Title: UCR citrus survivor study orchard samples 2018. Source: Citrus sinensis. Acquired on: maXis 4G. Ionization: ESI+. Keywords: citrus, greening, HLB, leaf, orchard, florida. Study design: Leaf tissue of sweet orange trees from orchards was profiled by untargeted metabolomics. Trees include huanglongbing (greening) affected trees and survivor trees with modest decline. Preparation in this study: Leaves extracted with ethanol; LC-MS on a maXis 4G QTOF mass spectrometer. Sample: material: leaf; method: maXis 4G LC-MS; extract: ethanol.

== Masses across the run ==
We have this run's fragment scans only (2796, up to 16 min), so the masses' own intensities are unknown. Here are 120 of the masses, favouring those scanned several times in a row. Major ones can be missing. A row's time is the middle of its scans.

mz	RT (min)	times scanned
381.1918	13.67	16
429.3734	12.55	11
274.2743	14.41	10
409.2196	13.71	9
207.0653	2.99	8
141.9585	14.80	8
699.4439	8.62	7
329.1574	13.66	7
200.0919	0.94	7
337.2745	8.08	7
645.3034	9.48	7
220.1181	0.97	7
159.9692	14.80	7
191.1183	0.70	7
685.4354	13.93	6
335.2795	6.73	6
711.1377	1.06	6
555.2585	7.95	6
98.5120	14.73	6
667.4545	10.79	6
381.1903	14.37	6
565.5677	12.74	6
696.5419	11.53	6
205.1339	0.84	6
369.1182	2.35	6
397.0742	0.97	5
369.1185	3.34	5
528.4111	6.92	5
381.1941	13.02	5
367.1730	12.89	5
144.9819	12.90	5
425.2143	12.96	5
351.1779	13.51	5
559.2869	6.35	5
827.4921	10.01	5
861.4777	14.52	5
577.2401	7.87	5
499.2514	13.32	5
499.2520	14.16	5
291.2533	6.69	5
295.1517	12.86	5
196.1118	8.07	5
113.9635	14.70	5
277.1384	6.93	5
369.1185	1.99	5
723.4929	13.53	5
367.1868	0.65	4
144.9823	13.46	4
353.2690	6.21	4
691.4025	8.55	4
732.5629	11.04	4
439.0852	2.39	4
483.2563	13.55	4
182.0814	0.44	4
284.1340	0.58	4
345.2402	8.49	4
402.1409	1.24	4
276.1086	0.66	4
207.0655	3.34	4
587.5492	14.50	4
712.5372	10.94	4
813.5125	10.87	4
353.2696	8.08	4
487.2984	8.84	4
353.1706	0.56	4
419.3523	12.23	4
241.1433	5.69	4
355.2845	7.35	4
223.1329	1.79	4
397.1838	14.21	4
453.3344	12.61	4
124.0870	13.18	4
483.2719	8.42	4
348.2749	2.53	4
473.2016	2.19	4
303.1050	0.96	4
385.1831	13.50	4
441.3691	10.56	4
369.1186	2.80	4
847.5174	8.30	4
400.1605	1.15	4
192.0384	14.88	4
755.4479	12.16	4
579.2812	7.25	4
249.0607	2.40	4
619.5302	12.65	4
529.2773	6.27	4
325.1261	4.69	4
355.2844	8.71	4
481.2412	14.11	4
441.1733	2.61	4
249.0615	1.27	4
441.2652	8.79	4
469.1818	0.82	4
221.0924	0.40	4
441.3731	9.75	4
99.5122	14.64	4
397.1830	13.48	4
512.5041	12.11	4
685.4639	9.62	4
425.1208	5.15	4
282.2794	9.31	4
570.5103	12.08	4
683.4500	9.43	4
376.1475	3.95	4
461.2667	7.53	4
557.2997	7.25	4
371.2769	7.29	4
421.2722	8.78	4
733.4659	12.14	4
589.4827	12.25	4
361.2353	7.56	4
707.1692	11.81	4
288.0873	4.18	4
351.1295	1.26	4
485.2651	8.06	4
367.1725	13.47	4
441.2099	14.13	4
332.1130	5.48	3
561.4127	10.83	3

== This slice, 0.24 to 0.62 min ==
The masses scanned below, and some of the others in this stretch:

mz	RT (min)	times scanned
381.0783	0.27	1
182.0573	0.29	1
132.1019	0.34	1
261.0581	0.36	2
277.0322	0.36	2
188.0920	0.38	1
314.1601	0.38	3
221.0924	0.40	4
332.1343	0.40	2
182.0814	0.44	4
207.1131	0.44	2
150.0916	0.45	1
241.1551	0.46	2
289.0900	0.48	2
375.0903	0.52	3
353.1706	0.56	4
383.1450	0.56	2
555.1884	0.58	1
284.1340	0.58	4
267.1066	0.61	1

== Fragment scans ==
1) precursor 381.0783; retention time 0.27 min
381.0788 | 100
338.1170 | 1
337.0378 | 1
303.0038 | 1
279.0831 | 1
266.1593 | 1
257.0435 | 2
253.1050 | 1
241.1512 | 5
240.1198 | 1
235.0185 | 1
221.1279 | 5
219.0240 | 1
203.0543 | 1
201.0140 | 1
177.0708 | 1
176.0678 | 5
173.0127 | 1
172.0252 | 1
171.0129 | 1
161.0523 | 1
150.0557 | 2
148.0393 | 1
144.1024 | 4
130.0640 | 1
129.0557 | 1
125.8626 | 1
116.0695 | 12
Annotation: Losses from the precursor: C6H12O6 to 201.0140. Fragments with one fitting formula: 144.1024 C7H14NO2+.

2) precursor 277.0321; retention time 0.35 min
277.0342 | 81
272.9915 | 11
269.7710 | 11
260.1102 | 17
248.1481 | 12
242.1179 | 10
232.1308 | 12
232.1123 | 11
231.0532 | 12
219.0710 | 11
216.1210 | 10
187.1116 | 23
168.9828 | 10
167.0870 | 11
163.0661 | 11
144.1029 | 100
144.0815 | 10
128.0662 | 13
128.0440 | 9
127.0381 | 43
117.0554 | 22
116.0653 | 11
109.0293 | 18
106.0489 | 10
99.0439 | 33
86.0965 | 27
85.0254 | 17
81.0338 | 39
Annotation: Fragments with one fitting formula: 117.0554 C5H9O3+, 81.0338 C5H5O+.

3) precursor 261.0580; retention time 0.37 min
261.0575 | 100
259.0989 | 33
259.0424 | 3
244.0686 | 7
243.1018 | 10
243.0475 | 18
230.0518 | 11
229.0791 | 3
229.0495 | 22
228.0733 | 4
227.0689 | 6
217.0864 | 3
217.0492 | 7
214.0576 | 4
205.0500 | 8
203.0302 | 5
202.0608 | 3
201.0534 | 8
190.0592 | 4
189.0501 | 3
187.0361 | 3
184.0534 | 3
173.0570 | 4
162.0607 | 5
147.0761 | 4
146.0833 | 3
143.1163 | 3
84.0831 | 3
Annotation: Best ion formula, uncertain: C8H14NaO8+. The call may need more than this one scan.

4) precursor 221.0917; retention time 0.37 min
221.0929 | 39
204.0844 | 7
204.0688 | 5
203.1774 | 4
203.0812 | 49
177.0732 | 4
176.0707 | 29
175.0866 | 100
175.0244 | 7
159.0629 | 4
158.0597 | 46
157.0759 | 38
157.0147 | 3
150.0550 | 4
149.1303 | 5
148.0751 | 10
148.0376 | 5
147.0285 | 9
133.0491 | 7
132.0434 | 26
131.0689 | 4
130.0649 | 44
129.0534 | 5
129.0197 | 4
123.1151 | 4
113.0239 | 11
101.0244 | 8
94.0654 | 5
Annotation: [M+H]+ of C11H12N2O3; best candidate, uncertain: Oxindolylalanine, NC(CC1C(=O)Nc2ccccc21)C(=O)O.
Candidates for C11H12N2O3 [M+H]+, with the chance of each:
Oxindolylalanine, NC(CC1C(=O)Nc2ccccc21)C(=O)O 60%
O=C(O)C1CC2c3ccccc3NOC2N1 4%
2-(3-amino-2-oxo-3,4-dihydro-1H-quinolin-4-yl)acetic acid, NC1C(=O)Nc2ccccc2C1CC(=O)O 4%
O=C(O)C1CC2(O)c3ccccc3NC2N1 3%
not listed 29%
Peaks:
221.0929 C11H13N2O3+ precursor
203.0812 C11H11N2O2+ (loss of H2O)
176.0707 C10H10NO2+ (loss of CH3NO)
175.0866 C10H11N2O+ (loss of CH2O2)
158.0597 C10H8NO+ (loss of CH5NO2)
157.0759 C10H9N2+ (loss of CH2O2 + H2O)
150.0550 C8H8NO2+ (loss of C3H5NO)
148.0751 C9H10NO+ (loss of C2H3NO2)
130.0649 C9H8N+ (loss of C2H5NO3)
113.0239 C5H5O3+ (loss of C6H8N2)
94.0654 C6H8N+ (loss of C5H5NO3)

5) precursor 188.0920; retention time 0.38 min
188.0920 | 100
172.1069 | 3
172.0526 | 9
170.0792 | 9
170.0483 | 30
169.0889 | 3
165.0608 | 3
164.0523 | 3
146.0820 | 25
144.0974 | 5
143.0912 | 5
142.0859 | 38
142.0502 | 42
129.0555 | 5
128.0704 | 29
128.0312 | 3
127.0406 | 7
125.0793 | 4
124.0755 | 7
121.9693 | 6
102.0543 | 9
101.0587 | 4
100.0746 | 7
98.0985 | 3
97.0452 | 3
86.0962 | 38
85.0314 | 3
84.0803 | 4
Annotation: C8H14NO4+; most likely C8H13NO4 as [M+H]+. No structure assigned.
Peaks:
188.0920 C8H14NO4+ precursor
146.0820 C6H12NO3+ (loss of C2H2O)
142.0859 C7H12NO2+ (loss of CH2O2)
142.0502 C6H8NO3+ (loss of C2H6O)
129.0555 C6H9O3+ (loss of C2H5NO)
128.0704 C6H10NO2+ (loss of C2H4O2)
124.0755 C7H10NO+ (loss of CH2O2 + H2O)
102.0543 C4H8NO2+ (loss of C4H6O2)
86.0962 C5H12N+ (loss of C3H2O4)
84.0803 C5H10N+ (loss of C3H4O4)

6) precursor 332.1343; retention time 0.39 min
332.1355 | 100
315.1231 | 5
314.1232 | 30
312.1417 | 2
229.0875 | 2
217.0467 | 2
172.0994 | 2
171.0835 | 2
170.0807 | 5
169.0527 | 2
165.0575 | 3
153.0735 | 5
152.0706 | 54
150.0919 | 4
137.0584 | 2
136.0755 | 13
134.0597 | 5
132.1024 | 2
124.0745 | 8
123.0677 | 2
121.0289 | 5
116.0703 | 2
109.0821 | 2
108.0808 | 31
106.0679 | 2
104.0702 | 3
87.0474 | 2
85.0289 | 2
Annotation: Tentatively Pyridoxine + O-Hex, Cc1ncc(COC2OC(CO)C(O)C(O)C2O)c(CO)c1O or a related isomer (C14H21NO8, [M+H]+). Class: Pyridines and derivatives.
Candidates for C14H21NO8 [M+H]+, with the chance of each:
Pyridoxine + O-Hex, Cc1ncc(COC2OC(CO)C(O)C(O)C2O)c(CO)c1O 23%
Cc1ncc(COCC2OC(O)C(O)C(O)C2O)c(CO)c1O 6%
Cc1ncc(COC2(CO)OC(CO)C(O)C2O)c(CO)c1O 4%
not listed 67%
Peaks:
332.1355 C14H22NO8+ precursor
314.1232 C14H20NO7+ (loss of H2O)
170.0807 C8H12NO3+ (loss of C6H10O5)
152.0706 C8H10NO2+ (loss of C6H12O6)
150.0919 C9H12NO+ (loss of C5H10O7)
136.0755 C8H10NO+ (loss of C6H12O7)
134.0597 C8H8NO+ (loss of C6H14O7)
121.0289 C7H5O2+
108.0808 C7H10N+
104.0702 C4H10NO2+
85.0289 C4H5O2+

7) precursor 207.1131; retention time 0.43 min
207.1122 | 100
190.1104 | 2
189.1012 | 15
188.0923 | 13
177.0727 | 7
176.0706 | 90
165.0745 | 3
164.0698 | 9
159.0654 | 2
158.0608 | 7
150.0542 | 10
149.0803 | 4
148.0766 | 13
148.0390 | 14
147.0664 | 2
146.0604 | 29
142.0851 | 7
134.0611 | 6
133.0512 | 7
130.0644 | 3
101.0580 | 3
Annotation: C11H15N2O2+; most likely C11H14N2O2 as [M+H]+. No structure assigned. Class: Indoles and derivatives.
Candidates for C11H14N2O2 [M+H]+, with the chance of each:
CN1CCC2(O)c3cc(O)ccc3NC12 (in silico) 9%
CN1CCC2(O)c3c(O)cccc3NC12 (in silico) 4%
3-hydroxy-3-[2-(methylamino)ethyl]-1H-indol-2-one, CNCCC1(O)C(=O)Nc2ccccc21 4%
not listed 83%
Peaks:
207.1122 C11H15N2O2+ precursor
189.1012 C11H13N2O+ (loss of H2O)
176.0706 C10H10NO2+ (loss of CH5N)
164.0698 C9H10NO2+ (loss of C2H5N)
158.0608 C10H8NO+
150.0542 C8H8NO2+ (loss of C3H7N)
148.0766 C9H10NO+ (loss of C2H5NO)
148.0390 C8H6NO2+ (loss of C3H9N)
146.0604 C9H8NO+ (loss of C2H7NO)

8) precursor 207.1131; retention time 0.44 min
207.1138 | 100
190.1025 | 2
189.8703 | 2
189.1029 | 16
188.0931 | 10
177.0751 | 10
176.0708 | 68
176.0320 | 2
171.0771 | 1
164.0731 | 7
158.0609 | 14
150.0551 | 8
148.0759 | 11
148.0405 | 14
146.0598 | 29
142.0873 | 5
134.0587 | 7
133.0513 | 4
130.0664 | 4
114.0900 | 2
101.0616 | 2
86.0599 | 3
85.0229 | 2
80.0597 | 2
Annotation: C11H15N2O2+; most likely C11H14N2O2 as [M+H]+. No structure assigned. A better scan would help confirm this.
Peaks:
207.1138 C11H15N2O2+ precursor
189.1029 C11H13N2O+ (loss of H2O)
176.0708 C10H10NO2+ (loss of CH5N)
158.0609 C10H8NO+
150.0551 C8H8NO2+ (loss of C3H7N)
148.0759 C9H10NO+ (loss of C2H5NO)
146.0598 C9H8NO+ (loss of C2H7NO)
86.0599 C4H8NO+ (loss of C7H7NO)

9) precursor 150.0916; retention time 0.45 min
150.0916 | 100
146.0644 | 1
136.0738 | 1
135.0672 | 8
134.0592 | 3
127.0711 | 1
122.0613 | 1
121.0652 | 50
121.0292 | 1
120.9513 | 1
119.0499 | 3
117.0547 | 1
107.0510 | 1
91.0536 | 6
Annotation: [M+H-H2O]+ of C9H13NO2; best candidate, uncertain: Synephrine, CNCC(O)c1ccc(O)cc1. Class: Phenols.
Candidates for C9H13NO2 [M+H-H2O]+, with the chance of each:
Synephrine, CNCC(O)c1ccc(O)cc1 63%
not listed 37%
Peaks:
150.0916 C9H12NO+ precursor
135.0672 C8H9NO+•
134.0592 C8H8NO+ (loss of CH4)
121.0652 C8H9O+ (loss of CH3N)
119.0499 C8H7O+ (loss of CH5N)
91.0536 C7H7+ (loss of C2H5NO)

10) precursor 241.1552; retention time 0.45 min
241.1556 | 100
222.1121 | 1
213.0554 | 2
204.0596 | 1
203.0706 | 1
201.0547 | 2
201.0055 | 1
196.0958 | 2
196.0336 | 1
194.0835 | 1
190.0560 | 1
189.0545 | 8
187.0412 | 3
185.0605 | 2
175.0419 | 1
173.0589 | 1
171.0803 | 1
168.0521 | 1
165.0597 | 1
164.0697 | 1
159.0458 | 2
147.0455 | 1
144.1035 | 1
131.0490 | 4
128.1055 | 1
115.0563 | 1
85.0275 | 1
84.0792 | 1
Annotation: Best ion formula, uncertain: C12H21N2O3+. The call may need more than this one scan.

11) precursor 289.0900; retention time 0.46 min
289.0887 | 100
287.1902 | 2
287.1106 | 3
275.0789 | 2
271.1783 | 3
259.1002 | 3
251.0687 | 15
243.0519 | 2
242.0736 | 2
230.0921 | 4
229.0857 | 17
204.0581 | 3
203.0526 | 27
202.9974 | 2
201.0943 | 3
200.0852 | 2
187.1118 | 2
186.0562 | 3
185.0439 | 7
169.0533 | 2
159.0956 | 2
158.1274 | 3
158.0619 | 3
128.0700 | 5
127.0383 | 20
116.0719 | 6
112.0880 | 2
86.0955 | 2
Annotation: C10H18NaO8+; most likely C10H18O8 as [M+Na]+. No structure assigned.

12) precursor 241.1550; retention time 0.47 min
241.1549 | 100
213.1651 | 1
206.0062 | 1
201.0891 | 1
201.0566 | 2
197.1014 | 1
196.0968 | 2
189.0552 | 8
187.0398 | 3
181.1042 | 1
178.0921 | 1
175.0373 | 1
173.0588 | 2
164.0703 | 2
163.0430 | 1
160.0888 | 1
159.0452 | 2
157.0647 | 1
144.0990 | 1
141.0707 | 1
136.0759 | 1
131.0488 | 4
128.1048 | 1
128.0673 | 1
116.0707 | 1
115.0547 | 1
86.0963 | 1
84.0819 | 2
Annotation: Best ion formula, uncertain: C12H21N2O3+. The call may need more than this one scan.

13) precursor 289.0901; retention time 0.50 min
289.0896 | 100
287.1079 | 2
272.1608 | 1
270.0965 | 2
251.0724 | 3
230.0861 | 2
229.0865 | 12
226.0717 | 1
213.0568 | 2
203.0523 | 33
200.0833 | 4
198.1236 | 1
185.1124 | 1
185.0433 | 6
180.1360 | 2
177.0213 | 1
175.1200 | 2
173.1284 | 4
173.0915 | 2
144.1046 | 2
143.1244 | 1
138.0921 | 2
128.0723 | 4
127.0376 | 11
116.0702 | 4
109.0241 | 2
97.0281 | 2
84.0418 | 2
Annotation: The ion is C10H18NaO8+. A better scan would help confirm this.

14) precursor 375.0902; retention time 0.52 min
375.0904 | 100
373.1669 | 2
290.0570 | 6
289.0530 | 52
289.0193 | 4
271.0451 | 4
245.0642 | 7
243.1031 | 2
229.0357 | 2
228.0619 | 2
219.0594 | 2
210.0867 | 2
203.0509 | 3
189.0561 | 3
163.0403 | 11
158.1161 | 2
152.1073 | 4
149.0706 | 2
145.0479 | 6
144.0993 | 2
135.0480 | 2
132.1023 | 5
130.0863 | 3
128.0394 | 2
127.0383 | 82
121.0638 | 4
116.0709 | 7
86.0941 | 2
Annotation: Best ion formula, uncertain: C15H19O11+. A better scan would help confirm this.
Peaks:
375.0904 C15H19O11+ precursor
289.0193 C10H9O10+ (loss of C5H10O)
271.0451 C11H11O8+ (loss of C4H8O3)
245.0642 C10H13O7+ (loss of C5H6O4)
127.0383 C6H7O3+
121.0638 C8H9O+

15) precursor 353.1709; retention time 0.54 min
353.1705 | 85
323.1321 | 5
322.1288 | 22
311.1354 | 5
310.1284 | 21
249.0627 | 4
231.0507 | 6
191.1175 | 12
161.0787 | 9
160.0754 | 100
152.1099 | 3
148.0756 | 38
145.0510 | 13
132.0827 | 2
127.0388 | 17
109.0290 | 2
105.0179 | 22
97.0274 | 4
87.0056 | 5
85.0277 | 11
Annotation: Tentatively CNCCc1c[nH]c2ccc(OC3OC(CO)C(O)C(O)C3O)cc12 or a related isomer (C17H24N2O6, [M+H]+).
Peaks:
353.1705 C17H25N2O6+ precursor
322.1288 C16H20NO6+ (loss of CH5N)
310.1284 C15H20NO6+ (loss of C2H5N)
191.1175 C11H15N2O+ (loss of C6H10O5)
160.0754 C10H10NO+ (loss of C7H15NO5)
148.0756 C9H10NO+
127.0388 C6H7O3+
105.0179 C3H5O4+
85.0277 C4H5O2+

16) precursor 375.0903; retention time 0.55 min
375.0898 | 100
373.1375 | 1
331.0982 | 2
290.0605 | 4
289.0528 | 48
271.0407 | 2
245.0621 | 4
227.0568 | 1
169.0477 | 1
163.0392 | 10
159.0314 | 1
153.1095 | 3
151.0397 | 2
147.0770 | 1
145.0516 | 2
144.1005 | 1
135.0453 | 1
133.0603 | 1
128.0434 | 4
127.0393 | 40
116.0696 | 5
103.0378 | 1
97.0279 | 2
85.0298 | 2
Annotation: Best ion formula, uncertain: C15H19O11+. A better scan would help confirm this.

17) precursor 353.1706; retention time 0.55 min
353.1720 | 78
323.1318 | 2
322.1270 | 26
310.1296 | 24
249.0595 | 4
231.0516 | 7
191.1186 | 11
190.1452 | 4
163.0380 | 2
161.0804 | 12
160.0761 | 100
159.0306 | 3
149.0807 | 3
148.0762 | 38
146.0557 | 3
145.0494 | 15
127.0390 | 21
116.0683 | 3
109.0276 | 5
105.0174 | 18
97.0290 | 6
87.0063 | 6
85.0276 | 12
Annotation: Tentatively CNCCc1c[nH]c2ccc(OC3OC(CO)C(O)C(O)C3O)cc12 or a related isomer (C17H24N2O6, [M+H]+).
Peaks:
353.1720 C17H25N2O6+ precursor
322.1270 C16H20NO6+ (loss of CH5N)
310.1296 C15H20NO6+ (loss of C2H5N)
191.1186 C11H15N2O+ (loss of C6H10O5)
160.0761 C10H10NO+ (loss of C7H15NO5)
148.0762 C9H10NO+
145.0494 C6H9O4+
127.0390 C6H7O3+
109.0276 C6H5O2+
105.0174 C3H5O4+
97.0290 C5H5O2+
85.0276 C4H5O2+

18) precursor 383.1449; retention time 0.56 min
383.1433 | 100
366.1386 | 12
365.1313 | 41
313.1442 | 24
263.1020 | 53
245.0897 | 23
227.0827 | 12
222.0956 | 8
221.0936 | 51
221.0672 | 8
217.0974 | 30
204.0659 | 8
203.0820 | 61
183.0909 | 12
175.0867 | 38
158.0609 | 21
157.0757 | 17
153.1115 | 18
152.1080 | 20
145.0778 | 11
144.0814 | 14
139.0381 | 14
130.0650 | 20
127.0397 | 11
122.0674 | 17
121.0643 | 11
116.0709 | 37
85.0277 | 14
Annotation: C17H23N2O8+; most likely C17H22N2O8 as [M+H]+. No structure assigned.
Peaks:
383.1433 C17H23N2O8+ precursor
263.1020 C13H15N2O4+ (loss of C4H8O4)
245.0897 C10H15NO6+•
221.0672 C11H11NO4+•
217.0974 C12H13N2O2+ (loss of C5H10O6)
204.0659 C11H10NO3+ (loss of C6H13NO5)
203.0820 C11H11N2O2+ (loss of C6H12O6)
183.0909 C12H11N2+
175.0867 C10H11N2O+
158.0609 C10H8NO+
157.0757 C10H9N2+
144.0814 C10H10N+
139.0381 C7H7O3+
130.0650 C9H8N+
127.0397 C6H7O3+
121.0643 C8H9O+
116.0709 C5H10NO2+
85.0277 C4H5O2+

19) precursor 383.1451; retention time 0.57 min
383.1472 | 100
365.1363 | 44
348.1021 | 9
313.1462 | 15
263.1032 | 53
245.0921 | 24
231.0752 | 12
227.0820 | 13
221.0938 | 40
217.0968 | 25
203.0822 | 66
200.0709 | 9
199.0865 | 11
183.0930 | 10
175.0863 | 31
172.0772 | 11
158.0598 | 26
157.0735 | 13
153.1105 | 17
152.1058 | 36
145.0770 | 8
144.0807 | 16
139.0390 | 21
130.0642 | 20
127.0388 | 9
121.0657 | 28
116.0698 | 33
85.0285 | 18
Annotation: C17H23N2O8+; most likely C17H22N2O8 as [M+H]+. No structure assigned.
Peaks:
383.1472 C17H23N2O8+ precursor
263.1032 C13H15N2O4+ (loss of C4H8O4)
245.0921 C13H13N2O3+ (loss of C4H10O5)
231.0752 C12H11N2O3+ (loss of C5H12O5)
217.0968 C12H13N2O2+ (loss of C5H10O6)
203.0822 C11H11N2O2+ (loss of C6H12O6)
200.0709 C12H10NO2+ (loss of C5H13NO6)
199.0865 C12H11N2O+ (loss of C5H12O7)
175.0863 C10H11N2O+
158.0598 C10H8NO+
144.0807 C10H10N+
139.0390 C7H7O3+
130.0642 C9H8N+
127.0388 C6H7O3+
121.0657 C8H9O+
116.0698 C5H10NO2+
85.0285 C4H5O2+

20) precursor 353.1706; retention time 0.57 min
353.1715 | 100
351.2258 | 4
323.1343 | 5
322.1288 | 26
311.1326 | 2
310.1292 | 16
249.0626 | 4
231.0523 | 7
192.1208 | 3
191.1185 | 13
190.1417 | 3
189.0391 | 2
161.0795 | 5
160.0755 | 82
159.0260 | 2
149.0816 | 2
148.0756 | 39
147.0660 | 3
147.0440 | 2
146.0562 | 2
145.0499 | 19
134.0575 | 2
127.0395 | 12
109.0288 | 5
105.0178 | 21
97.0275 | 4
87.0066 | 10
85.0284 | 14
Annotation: Tentatively CNCCc1c[nH]c2ccc(OC3OC(CO)C(O)C(O)C3O)cc12 or a related isomer (C17H24N2O6, [M+H]+).
Peaks:
353.1715 C17H25N2O6+ precursor
322.1288 C16H20NO6+ (loss of CH5N)
310.1292 C15H20NO6+ (loss of C2H5N)
191.1185 C11H15N2O+ (loss of C6H10O5)
160.0755 C10H10NO+ (loss of C7H15NO5)
148.0756 C9H10NO+
145.0499 C6H9O4+
127.0395 C6H7O3+
109.0288 C6H5O2+
105.0178 C3H5O4+
97.0275 C5H5O2+
85.0284 C4H5O2+

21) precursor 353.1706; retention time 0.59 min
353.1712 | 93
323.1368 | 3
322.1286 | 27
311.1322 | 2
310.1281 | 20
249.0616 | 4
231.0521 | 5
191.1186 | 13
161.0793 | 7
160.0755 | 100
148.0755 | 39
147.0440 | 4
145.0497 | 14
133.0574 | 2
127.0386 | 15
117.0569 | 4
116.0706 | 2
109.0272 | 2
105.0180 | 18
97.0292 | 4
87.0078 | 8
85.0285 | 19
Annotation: Tentatively CNCCc1c[nH]c2ccc(OC3OC(CO)C(O)C(O)C3O)cc12 or a related isomer (C17H24N2O6, [M+H]+).
Peaks:
353.1712 C17H25N2O6+ precursor
322.1286 C16H20NO6+ (loss of CH5N)
310.1281 C15H20NO6+ (loss of C2H5N)
191.1186 C11H15N2O+ (loss of C6H10O5)
160.0755 C10H10NO+ (loss of C7H15NO5)
148.0755 C9H10NO+
145.0497 C6H9O4+
127.0386 C6H7O3+
105.0180 C3H5O4+
97.0292 C5H5O2+
87.0078 C3H3O3+
85.0285 C4H5O2+

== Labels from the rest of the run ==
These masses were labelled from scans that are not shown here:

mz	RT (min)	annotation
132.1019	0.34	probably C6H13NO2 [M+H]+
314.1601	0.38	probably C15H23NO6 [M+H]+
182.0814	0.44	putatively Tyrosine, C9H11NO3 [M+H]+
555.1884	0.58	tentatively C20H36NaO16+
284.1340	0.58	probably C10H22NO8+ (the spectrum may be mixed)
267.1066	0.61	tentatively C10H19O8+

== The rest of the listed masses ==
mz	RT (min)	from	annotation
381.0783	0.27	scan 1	unknown
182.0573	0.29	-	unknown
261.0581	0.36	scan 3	tentatively C8H14NaO8+
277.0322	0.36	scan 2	unknown
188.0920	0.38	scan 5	probably C8H13NO4 [M+H]+
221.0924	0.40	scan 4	tentatively Oxindolylalanine, C11H12N2O3 [M+H]+
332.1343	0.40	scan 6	tentatively Pyridoxine + O-Hex or an isomer, C14H21NO8 [M+H]+
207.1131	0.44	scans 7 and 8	probably C11H14N2O2 [M+H]+
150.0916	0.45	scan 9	tentatively Synephrine, C9H13NO2 [M+H-H2O]+
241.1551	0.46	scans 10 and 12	tentatively C12H21N2O3+
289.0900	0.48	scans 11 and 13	probably C10H18O8 [M+Na]+
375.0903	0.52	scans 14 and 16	tentatively C15H19O11+
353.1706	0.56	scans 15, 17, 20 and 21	tentatively CNCCc1c[nH]c2ccc(OC3OC(CO)C(O)C(O)C3O)cc12 or an isomer, C17H24N2O6 [M+H]+
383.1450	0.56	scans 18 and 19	probably C17H22N2O8 [M+H]+